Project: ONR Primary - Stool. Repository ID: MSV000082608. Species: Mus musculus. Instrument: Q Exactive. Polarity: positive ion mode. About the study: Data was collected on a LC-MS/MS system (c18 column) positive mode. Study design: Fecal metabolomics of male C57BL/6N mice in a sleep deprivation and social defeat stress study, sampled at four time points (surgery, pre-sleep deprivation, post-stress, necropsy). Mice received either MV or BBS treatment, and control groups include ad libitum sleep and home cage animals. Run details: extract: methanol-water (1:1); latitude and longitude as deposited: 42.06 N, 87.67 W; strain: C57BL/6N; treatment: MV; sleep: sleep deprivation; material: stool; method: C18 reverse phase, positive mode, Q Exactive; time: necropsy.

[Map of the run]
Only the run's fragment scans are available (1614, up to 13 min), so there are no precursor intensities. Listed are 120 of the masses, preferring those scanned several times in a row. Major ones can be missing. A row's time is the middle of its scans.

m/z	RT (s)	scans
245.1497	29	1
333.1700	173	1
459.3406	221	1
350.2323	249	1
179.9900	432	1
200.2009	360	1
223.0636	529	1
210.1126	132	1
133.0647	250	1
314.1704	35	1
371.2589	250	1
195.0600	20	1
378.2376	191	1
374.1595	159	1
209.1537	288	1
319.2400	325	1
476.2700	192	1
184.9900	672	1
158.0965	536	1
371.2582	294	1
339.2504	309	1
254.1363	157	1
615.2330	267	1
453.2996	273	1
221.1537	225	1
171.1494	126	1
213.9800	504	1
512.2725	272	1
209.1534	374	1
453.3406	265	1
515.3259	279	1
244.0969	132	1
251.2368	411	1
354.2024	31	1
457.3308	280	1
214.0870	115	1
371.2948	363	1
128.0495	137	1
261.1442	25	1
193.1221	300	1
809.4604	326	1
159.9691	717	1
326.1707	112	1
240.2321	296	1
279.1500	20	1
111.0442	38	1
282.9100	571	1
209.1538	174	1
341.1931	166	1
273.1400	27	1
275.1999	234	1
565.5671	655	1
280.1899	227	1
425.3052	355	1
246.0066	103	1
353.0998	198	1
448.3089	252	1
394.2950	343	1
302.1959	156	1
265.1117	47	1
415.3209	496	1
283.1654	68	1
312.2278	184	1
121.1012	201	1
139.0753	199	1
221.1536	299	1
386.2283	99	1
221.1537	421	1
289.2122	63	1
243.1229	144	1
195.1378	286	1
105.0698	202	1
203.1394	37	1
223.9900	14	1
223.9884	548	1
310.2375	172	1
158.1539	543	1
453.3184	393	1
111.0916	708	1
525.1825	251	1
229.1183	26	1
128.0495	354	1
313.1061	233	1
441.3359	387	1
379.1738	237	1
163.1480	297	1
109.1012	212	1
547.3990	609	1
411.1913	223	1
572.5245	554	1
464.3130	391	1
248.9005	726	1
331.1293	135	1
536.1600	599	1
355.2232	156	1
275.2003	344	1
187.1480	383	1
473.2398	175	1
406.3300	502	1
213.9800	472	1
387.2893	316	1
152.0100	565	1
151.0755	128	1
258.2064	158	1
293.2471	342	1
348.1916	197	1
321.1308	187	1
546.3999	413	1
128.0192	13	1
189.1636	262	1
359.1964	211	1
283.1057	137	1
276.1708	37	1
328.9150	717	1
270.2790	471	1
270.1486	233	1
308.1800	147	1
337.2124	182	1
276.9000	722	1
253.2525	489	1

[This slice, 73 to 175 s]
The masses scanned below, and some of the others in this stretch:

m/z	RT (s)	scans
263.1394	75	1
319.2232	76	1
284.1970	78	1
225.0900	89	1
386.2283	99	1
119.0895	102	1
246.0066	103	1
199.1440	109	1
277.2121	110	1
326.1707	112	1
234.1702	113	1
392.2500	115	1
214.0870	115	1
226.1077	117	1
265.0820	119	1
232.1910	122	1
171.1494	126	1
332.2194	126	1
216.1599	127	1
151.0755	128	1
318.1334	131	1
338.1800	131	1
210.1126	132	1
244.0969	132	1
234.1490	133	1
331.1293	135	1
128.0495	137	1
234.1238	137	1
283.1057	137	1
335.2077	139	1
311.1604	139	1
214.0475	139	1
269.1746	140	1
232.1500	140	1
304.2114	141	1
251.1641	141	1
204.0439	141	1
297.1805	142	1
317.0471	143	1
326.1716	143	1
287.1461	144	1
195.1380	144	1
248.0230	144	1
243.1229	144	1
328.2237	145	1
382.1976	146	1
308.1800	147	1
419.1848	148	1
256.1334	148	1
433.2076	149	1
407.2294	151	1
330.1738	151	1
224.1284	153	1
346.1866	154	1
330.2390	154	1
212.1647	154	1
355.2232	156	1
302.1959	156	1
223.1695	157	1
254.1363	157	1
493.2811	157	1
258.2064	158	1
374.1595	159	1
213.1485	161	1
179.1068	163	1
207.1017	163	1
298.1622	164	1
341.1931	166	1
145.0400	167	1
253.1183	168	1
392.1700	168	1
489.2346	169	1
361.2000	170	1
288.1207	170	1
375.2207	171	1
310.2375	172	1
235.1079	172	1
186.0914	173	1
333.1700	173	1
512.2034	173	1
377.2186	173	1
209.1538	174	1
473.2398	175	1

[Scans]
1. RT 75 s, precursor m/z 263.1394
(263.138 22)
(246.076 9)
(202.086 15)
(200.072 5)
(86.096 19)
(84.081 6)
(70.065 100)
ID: Likely formula C14H18N2O3 ([M+H]+, ion C14H19N2O3+).
Peak formulas, by exact mass:
  70.065 = C4H8N+ loss of C10H11NO3
  84.081 = C5H10N+ loss of C9H9NO3
  86.096 = C5H12N+ loss of C9H7NO3
  200.072 = C12H10NO2+
  202.086 = C12H12NO2+ loss of C2H7NO
  263.138 = C14H19N2O3+ precursor
Candidates for C14H18N2O3 [M+H]+, with the chance of each:
  Prolylyphenylalanine, O=C(O)C(Cc1ccccc1)NC(=O)C1CCCN1 40%
  something else 60%

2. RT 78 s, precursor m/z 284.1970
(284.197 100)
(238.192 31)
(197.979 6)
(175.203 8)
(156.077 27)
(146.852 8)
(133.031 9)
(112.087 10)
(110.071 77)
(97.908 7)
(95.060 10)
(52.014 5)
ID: Likely formula C14H25N3O3 ([M+H]+, ion C14H26N3O3+).
Peak formulas, by exact mass:
  95.060 = C5H7N2+ loss of C9H19NO3
  110.071 = C5H8N3+ loss of C9H18O3
  112.087 = C5H10N3+ loss of C9H16O3
  156.077 = C6H10N3O2+ loss of C8H16O
  238.192 = C13H24N3O+ loss of CH2O2
  284.197 = C14H26N3O3+ precursor

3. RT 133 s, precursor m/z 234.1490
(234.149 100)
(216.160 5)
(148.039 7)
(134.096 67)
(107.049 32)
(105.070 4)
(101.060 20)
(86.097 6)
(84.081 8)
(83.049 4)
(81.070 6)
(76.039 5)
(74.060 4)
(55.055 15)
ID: Best ion formula, uncertain: C14H20NO2+.
Peak formulas, by exact mass:
  55.055 = C4H7+ loss of C10H13NO2
  74.060 = C3H8NO+ loss of C11H12O
  76.039 = C2H6NO2+ loss of C12H14
  81.070 = C6H9+ loss of C8H11NO2
  83.049 = C5H7O+ loss of C9H13NO
  84.081 = C5H10N+ loss of C9H10O2
  86.097 = C5H12N+ loss of C9H8O2
  101.060 = C5H9O2+ loss of C9H11N
  105.070 = C8H9+ loss of C6H11NO2
  107.049 = C7H7O+ loss of C7H13NO
  134.096 = C9H12N+ loss of C5H8O2
  148.039 = C8H6NO2+ loss of C6H14
  234.149 = C14H20NO2+ precursor

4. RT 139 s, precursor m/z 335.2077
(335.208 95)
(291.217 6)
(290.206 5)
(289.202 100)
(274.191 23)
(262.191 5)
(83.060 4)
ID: Precursor loses CH2O2 to 289.202. Formula candidates: C17H27N4O3+ 0.81; C16H31O7+ 0.18. Top candidate: [M+H]+ of C17H26N4O3. If C17H27N4O3+: assigned ions: 291.217 C16H27N4O+, 289.202 C16H25N4O+, 274.191 C16H24N3O+, 262.191 C15H24N3O+, 83.060 C4H7N2+. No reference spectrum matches.

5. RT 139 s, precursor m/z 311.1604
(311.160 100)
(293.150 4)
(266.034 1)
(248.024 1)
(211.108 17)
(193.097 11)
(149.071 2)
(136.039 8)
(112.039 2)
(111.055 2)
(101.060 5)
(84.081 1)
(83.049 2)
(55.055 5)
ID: Best ion formula, uncertain: C15H23N2O5+. A better scan would help confirm this.
Peak formulas, by exact mass:
  55.055 = C4H7+
  83.049 = C5H7O+
  84.081 = C5H10N+
  101.060 = C5H9O2+
  111.055 = C5H7N2O+
  112.039 = C5H6NO2+ loss of C10H17NO3
  136.039 = C7H6NO2+ loss of C8H17NO3
  149.071 = C8H9N2O+ loss of C7H14O4
  193.097 = C10H13N2O2+ loss of C5H10O3
  211.108 = C10H15N2O3+ loss of C5H8O2
  293.150 = C15H21N2O4+ loss of H2O
  311.160 = C15H23N2O5+ precursor

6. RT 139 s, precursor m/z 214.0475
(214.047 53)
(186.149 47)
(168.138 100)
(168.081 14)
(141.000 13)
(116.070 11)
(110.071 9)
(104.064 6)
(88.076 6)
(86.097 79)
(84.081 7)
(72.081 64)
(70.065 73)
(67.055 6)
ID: Best ion formula, uncertain: C10H9NNaO3+. This ion alone may not settle the call. Some main peaks are unassigned, so the spectrum may be mixed.

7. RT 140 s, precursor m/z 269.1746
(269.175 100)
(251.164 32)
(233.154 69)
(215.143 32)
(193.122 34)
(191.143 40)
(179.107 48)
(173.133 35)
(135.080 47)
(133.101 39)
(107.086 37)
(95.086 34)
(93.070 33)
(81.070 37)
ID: Precursor loses H2O to 251.164, 2 H2O to 233.154, 3 H2O to 215.143. Low-mass fragments fit 135.080 C9H11O+, 133.101 C10H13+, 107.086 C8H11+, 95.086 C7H11+, 93.070 C7H9+, 81.070 C6H9+. Formula: undetermined. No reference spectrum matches.

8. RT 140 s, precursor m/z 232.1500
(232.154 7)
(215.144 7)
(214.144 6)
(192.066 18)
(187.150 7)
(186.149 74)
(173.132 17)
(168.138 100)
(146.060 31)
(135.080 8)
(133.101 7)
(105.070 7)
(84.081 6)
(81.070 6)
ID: Low-mass fragments fit 84.081 C5H10N+, 81.070 C6H9+. Formula: undetermined. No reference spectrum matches.

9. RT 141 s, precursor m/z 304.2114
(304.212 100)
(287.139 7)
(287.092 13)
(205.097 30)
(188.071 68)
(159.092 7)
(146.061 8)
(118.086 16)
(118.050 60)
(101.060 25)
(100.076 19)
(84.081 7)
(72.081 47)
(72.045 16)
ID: Best ion formula, uncertain: C15H30NO5+. This spectrum alone may not be enough to confirm it.
Peak formulas, by exact mass:
  101.060 = C5H9O2+
  304.212 = C15H30NO5+ precursor

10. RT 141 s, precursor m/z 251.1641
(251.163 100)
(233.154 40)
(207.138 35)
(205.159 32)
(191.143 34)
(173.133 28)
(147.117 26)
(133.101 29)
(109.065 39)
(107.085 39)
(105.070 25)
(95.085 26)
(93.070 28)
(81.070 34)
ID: Precursor loses H2O to 233.154, CH2O2 to 205.159, C2H4O2 to 191.143. Low-mass fragments fit 173.133 C13H17+, 147.117 C11H15+, 133.101 C10H13+, 109.065 C7H9O+, 107.085 C8H11+, 105.070 C8H9+, 95.085 C7H11+, 93.070 C7H9+, 81.070 C6H9+. Formula: undetermined. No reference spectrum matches.

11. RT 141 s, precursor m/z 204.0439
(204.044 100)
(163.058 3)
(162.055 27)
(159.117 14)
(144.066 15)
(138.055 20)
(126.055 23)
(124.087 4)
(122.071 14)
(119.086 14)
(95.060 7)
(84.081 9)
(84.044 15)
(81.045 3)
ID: Likely formula C6H9N3O3S ([M+H]+, ion C6H10N3O3S+). A better scan would help confirm this.
Peak formulas, by exact mass:
  81.045 = C4H5N2+ loss of C2H5NO3S
  84.044 = C4H6NO+ loss of C2H4N2O2S
  84.081 = C5H10N+ loss of CN2O3S
  95.060 = C5H7N2+ loss of CH3NO3S
  122.071 = C6H8N3+ loss of H2O3S
  124.087 = C6H10N3+ loss of SO3
  126.055 = C6H8NO2+ loss of H2N2OS
  144.066 = C6H10NO3+ loss of N2S
  204.044 = C6H10N3O3S+ precursor
Candidates for C6H9N3O3S [M+H]+, with the chance of each:
  (4-amino-2-methylpyrimidin-5-yl)methanesulfonic acid, Cc1ncc(CS(=O)(=O)O)c(N)n1 5%
  (4,6-dimethylpyrimidin-2-yl)sulfamic acid, Cc1cc(C)nc(NS(=O)(=O)O)n1 5%
  something else 90%

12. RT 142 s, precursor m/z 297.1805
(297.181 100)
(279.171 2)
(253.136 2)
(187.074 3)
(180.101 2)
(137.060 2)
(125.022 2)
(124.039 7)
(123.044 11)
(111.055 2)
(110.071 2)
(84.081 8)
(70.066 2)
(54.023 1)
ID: Best ion formula, uncertain: C15H25N2O4+. A better scan would help confirm this.
Peak formulas, by exact mass:
  70.066 = C4H8N+
  84.081 = C5H10N+
  111.055 = C5H7N2O+ loss of C10H18O3
  123.044 = C7H7O2+ loss of C8H18N2O2
  124.039 = C6H6NO2+ loss of C9H19NO2
  137.060 = C8H9O2+ loss of C7H16N2O2
  180.101 = C10H14NO2+ loss of C5H11NO2
  279.171 = C15H23N2O3+ loss of H2O
  297.181 = C15H25N2O4+ precursor

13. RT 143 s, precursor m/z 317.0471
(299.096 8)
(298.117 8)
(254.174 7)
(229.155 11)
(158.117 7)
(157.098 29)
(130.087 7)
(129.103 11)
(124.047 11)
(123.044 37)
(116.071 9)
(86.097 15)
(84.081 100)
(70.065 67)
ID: Low-mass fragments fit 123.044 C7H7O2+, 116.071 C5H10NO2+, 86.097 C5H12N+, 84.081 C5H10N+, 70.065 C4H8N+. Formula: undetermined. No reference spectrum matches.

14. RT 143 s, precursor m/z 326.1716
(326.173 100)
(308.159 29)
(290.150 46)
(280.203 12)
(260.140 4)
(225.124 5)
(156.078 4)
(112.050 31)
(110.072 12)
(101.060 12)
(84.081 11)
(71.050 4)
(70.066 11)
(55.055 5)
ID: Precursor loses 2 H2O to 290.150. Formula candidates: C15H24N3O5+ 0.79. Top candidate: [M+H]+ of C15H23N3O5. If C15H24N3O5+: peaks explained: 308.159 C15H22N3O4+, 290.150 C15H20N3O3+, 260.140 C14H18N3O2+, 225.124 C11H17N2O3+, 156.078 C6H10N3O2+, 112.050 C4H6N3O+, 110.072 C5H8N3+, 101.060 C5H9O2+, 84.081 C5H10N+, 71.050 C4H7O+, 70.066 C4H8N+, 55.055 C4H7+. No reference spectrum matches.

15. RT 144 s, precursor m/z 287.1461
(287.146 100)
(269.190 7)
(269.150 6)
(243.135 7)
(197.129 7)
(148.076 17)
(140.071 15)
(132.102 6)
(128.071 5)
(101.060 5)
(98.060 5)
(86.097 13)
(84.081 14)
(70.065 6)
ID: Low-mass fragments fit 140.071 C7H10NO2+, 132.102 C6H14NO2+, 128.071 C6H10NO2+, 101.060 C5H9O2+, 98.060 C5H8NO+, 86.097 C5H12N+, 84.081 C5H10N+, 70.065 C4H8N+. Formula: undetermined. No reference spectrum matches.

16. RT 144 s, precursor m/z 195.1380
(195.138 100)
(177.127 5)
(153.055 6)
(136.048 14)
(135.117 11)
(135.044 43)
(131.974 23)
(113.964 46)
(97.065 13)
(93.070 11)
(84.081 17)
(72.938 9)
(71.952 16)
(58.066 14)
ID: Precursor loses H2O to 177.127, C2H4O2 to 135.117. Low-mass fragments fit 135.117 C10H15+, 97.065 C6H9O+, 93.070 C7H9+, 58.066 C3H8N+. Formula: undetermined. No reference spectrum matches.

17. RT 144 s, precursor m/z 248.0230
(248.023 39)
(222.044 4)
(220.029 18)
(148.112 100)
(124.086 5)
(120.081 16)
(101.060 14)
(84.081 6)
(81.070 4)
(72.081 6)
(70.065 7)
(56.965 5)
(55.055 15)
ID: Probably not a sample metabolite as such: calcium adduct ion, CaC10H10NO4+. A better scan would help confirm this.

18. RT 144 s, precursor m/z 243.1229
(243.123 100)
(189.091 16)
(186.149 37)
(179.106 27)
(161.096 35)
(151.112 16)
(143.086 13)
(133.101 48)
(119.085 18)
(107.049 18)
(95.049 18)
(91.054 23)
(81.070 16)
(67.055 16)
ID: Precursor loses 3 H2O to 189.091, CH2O2 + H2O to 179.106, C6H10O5 to 81.070. Low-mass fragments fit 151.112 C10H15O+, 133.101 C10H13+, 119.085 C9H11+, 107.049 C7H7O+, 91.054 C7H7+, 81.070 C6H9+, 67.055 C5H7+. Formula: undetermined. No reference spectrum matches.

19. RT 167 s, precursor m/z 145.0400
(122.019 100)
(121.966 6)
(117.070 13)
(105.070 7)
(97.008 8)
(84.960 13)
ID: Formula: undetermined. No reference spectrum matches.

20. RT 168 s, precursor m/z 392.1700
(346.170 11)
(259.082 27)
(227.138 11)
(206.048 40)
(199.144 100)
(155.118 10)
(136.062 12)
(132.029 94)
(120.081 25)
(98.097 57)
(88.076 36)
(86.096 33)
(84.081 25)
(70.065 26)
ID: Low-mass fragments fit 155.118 C8H15N2O+, 120.081 C8H10N+, 98.097 C6H12N+, 88.076 C4H10NO+, 86.096 C5H12N+, 84.081 C5H10N+, 70.065 C4H8N+. Formula: undetermined. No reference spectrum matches.

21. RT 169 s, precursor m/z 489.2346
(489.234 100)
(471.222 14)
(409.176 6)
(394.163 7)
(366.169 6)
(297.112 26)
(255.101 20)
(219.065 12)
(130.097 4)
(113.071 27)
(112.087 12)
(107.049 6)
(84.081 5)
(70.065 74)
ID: Low-mass fragments fit 130.097 C5H12N3O+, 113.071 C5H9N2O+, 112.087 C5H10N3+, 84.081 C5H10N+, 70.065 C4H8N+. Formula candidates: C24H33N4O7+ 0.36. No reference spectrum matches.

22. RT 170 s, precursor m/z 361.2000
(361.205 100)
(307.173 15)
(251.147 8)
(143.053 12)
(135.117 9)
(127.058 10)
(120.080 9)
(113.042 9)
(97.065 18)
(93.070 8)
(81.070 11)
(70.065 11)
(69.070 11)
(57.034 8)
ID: Low-mass fragments fit 135.117 C10H15+, 120.080 C8H10N+, 93.070 C7H9+, 81.070 C6H9+, 70.065 C4H8N+, 69.070 C5H9+, 57.034 C3H5O+. Formula: undetermined. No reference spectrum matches.

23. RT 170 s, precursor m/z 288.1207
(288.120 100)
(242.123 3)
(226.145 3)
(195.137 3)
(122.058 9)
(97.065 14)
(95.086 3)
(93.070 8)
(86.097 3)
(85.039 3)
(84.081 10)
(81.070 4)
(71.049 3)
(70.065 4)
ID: Best ion formula, uncertain: C14H19NNaO4+.
Peak formulas, by exact mass:
  70.065 = C4H8N+
  71.049 = C4H7O+
  81.070 = C6H9+
  84.081 = C5H10N+
  86.097 = C5H12N+
  93.070 = C7H9+ loss of C7H10NNaO4
  95.086 = C7H11+ loss of C7H8NNaO4
  97.065 = C6H9O+ loss of C8H10NNaO3
  122.058 = C5H9NNaO+ loss of C9H10O3
  195.137 = C12H19O2+ loss of C2NNaO2
  288.120 = C14H19NNaO4+ precursor

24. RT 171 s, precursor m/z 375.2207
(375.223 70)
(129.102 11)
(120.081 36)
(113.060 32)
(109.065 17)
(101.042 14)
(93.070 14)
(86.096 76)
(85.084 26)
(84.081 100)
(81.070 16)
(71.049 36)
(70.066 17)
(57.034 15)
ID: Low-mass fragments fit 120.081 C8H10N+, 113.060 C6H9O2+, 109.065 C7H9O+, 93.070 C7H9+, 86.096 C5H12N+, 84.081 C5H10N+, 81.070 C6H9+, 71.049 C4H7O+, 70.066 C4H8N+, 57.034 C3H5O+. Formula: undetermined. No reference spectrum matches.

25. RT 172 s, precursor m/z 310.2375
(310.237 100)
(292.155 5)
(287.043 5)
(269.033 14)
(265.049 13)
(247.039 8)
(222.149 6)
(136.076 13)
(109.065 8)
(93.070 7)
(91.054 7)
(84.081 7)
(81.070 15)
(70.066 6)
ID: Best ion formula, uncertain: C18H32NO3+.
Peak formulas, by exact mass:
  70.066 = C4H8N+
  81.070 = C6H9+
  84.081 = C5H10N+
  91.054 = C7H7+
  93.070 = C7H9+
  109.065 = C7H9O+
  136.076 = C8H10NO+ loss of C10H22O2
  222.149 = C13H20NO2+ loss of C5H12O
  310.237 = C18H32NO3+ precursor

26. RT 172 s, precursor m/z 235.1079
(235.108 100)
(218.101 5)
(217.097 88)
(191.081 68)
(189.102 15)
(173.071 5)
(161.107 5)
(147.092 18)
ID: [M+H]+ of C12H14N2O3; best candidate, uncertain: 4-(2-hydroxyethyl)-6,7-dimethyl-1H-quinoxaline-2,3-dione, Cc1cc2[nH]c(=O)c(=O)n(CCO)c2cc1C.
Peak formulas, by exact mass:
  147.092 = C9H11N2+ loss of C3H4O3
  161.107 = C10H13N2+ loss of C2H2O3
  173.071 = C10H9N2O+ loss of C2H6O2
  189.102 = C11H13N2O+ loss of CH2O2
  191.081 = C10H11N2O2+ loss of C2H4O
  217.097 = C12H13N2O2+ loss of H2O
  235.108 = C12H15N2O3+ precursor
Candidates for C12H14N2O3 [M+H]+, with the chance of each:
  4-(2-hydroxyethyl)-6,7-dimethyl-1H-quinoxaline-2,3-dione, Cc1cc2[nH]c(=O)c(=O)n(CCO)c2cc1C 56%
  something else 44%

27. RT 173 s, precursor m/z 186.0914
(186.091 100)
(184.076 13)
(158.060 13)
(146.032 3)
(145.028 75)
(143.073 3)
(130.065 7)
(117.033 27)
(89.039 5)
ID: The ion is C12H12NO+. A better scan would help confirm this.

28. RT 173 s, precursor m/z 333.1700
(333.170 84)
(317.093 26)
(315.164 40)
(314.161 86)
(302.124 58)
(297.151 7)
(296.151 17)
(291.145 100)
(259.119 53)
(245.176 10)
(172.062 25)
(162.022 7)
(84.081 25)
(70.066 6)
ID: Low-mass fragments fit 84.081 C5H10N+, 70.066 C4H8N+. Formula: undetermined. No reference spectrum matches.

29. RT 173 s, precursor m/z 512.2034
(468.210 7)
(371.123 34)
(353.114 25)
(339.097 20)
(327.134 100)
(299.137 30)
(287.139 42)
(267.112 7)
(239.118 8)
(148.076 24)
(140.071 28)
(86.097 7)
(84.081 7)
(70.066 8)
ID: Best ion formula, uncertain: C26H30N3O8+.
Peak formulas, by exact mass:
  70.066 = C4H8N+
  84.081 = C5H10N+
  86.097 = C5H12N+
  140.071 = C7H10NO2+
  148.076 = C9H10NO+
  239.118 = C15H15N2O+
  267.112 = C16H15N2O2+
  287.139 = C16H19N2O3+
  299.137 = C14H21NO6+•
  327.134 = C18H19N2O4+ loss of C8H11NO4
  339.097 = C18H15N2O5+ loss of C8H15NO3
  353.114 = C19H17N2O5+ loss of C7H13NO3
  371.123 = C19H19N2O6+ loss of C7H11NO2

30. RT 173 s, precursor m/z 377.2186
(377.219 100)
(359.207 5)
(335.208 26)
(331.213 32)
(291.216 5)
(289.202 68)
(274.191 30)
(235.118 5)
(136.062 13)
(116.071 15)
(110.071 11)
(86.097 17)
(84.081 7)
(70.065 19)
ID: Precursor loses C2H2O to 335.208, CH2O2 to 331.213. Formula candidates: C19H29N4O4+ 0.70. Top candidate: [M+H]+ of C19H28N4O4. If C19H29N4O4+: fragments: 359.207 C19H27N4O3+, 335.208 C17H27N4O3+, 331.213 C18H27N4O2+, 289.202 C16H25N4O+, 274.191 C16H24N3O+, 235.118 C11H15N4O2+, 116.071 C5H10NO2+, 110.071 C5H8N3+, 86.097 C5H12N+, 84.081 C5H10N+, 70.065 C4H8N+. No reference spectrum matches.

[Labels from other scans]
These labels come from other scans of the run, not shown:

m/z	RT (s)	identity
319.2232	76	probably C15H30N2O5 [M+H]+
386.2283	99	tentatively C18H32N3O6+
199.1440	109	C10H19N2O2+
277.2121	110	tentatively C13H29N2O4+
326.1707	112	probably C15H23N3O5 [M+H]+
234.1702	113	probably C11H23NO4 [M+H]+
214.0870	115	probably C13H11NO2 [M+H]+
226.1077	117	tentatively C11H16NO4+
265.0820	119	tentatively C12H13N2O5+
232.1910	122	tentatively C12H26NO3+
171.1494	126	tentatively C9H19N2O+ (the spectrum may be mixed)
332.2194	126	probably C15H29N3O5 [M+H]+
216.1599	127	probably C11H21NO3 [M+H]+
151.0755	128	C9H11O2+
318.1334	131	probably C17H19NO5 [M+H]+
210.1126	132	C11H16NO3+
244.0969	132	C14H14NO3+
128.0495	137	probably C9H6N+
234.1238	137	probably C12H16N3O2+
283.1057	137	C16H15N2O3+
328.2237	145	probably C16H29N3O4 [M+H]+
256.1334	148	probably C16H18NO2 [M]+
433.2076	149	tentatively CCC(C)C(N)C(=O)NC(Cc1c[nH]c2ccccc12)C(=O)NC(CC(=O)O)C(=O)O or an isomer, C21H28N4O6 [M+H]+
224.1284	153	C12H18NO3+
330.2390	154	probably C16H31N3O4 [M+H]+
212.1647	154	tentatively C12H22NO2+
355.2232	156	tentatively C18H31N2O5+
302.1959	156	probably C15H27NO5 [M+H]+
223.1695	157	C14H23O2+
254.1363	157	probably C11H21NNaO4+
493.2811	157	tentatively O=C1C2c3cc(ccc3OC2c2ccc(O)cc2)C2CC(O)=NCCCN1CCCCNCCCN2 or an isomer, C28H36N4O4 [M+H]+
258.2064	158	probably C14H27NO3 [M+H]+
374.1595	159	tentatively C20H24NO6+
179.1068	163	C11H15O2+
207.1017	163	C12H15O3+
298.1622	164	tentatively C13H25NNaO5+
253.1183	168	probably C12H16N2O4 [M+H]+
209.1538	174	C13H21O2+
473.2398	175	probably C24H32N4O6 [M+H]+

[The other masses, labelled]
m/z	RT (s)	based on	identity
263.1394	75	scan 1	probably C14H18N2O3 [M+H]+
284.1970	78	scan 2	probably C14H25N3O3 [M+H]+
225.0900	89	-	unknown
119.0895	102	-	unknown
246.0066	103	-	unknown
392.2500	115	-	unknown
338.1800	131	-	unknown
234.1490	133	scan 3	tentatively C14H20NO2+
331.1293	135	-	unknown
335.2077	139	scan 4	unknown
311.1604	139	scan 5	tentatively C15H23N2O5+
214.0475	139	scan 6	tentatively C10H9NNaO3+ (the spectrum may be mixed)
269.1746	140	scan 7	unknown
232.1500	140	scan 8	unknown
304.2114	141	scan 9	tentatively C15H30NO5+
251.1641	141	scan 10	unknown
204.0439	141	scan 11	probably C6H9N3O3S [M+H]+
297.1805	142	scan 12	tentatively C15H25N2O4+
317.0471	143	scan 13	unknown
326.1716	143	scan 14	unknown
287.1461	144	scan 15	unknown
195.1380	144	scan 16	unknown
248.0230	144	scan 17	probably a calcium adduct ion
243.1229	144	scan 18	unknown
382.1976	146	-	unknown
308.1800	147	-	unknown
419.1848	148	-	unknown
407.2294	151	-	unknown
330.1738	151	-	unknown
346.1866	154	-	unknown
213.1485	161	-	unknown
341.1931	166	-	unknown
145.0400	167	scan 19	unknown
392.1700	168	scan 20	unknown
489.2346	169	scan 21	unknown
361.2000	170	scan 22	unknown
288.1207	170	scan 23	tentatively C14H19NNaO4+
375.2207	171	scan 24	unknown
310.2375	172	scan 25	tentatively C18H32NO3+
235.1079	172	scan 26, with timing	tentatively 4-(2-hydroxyethyl)-6,7-dimethyl-1H-quinoxaline-2,3-dione, C12H14N2O3 [M+H]+, though it may just be [M+H-H2O]+ of the molecule that gives 253.1183 (C12H16N2O4)
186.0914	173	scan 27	probably C12H12NO+
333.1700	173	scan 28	unknown
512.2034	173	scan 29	tentatively C26H30N3O8+
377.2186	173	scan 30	unknown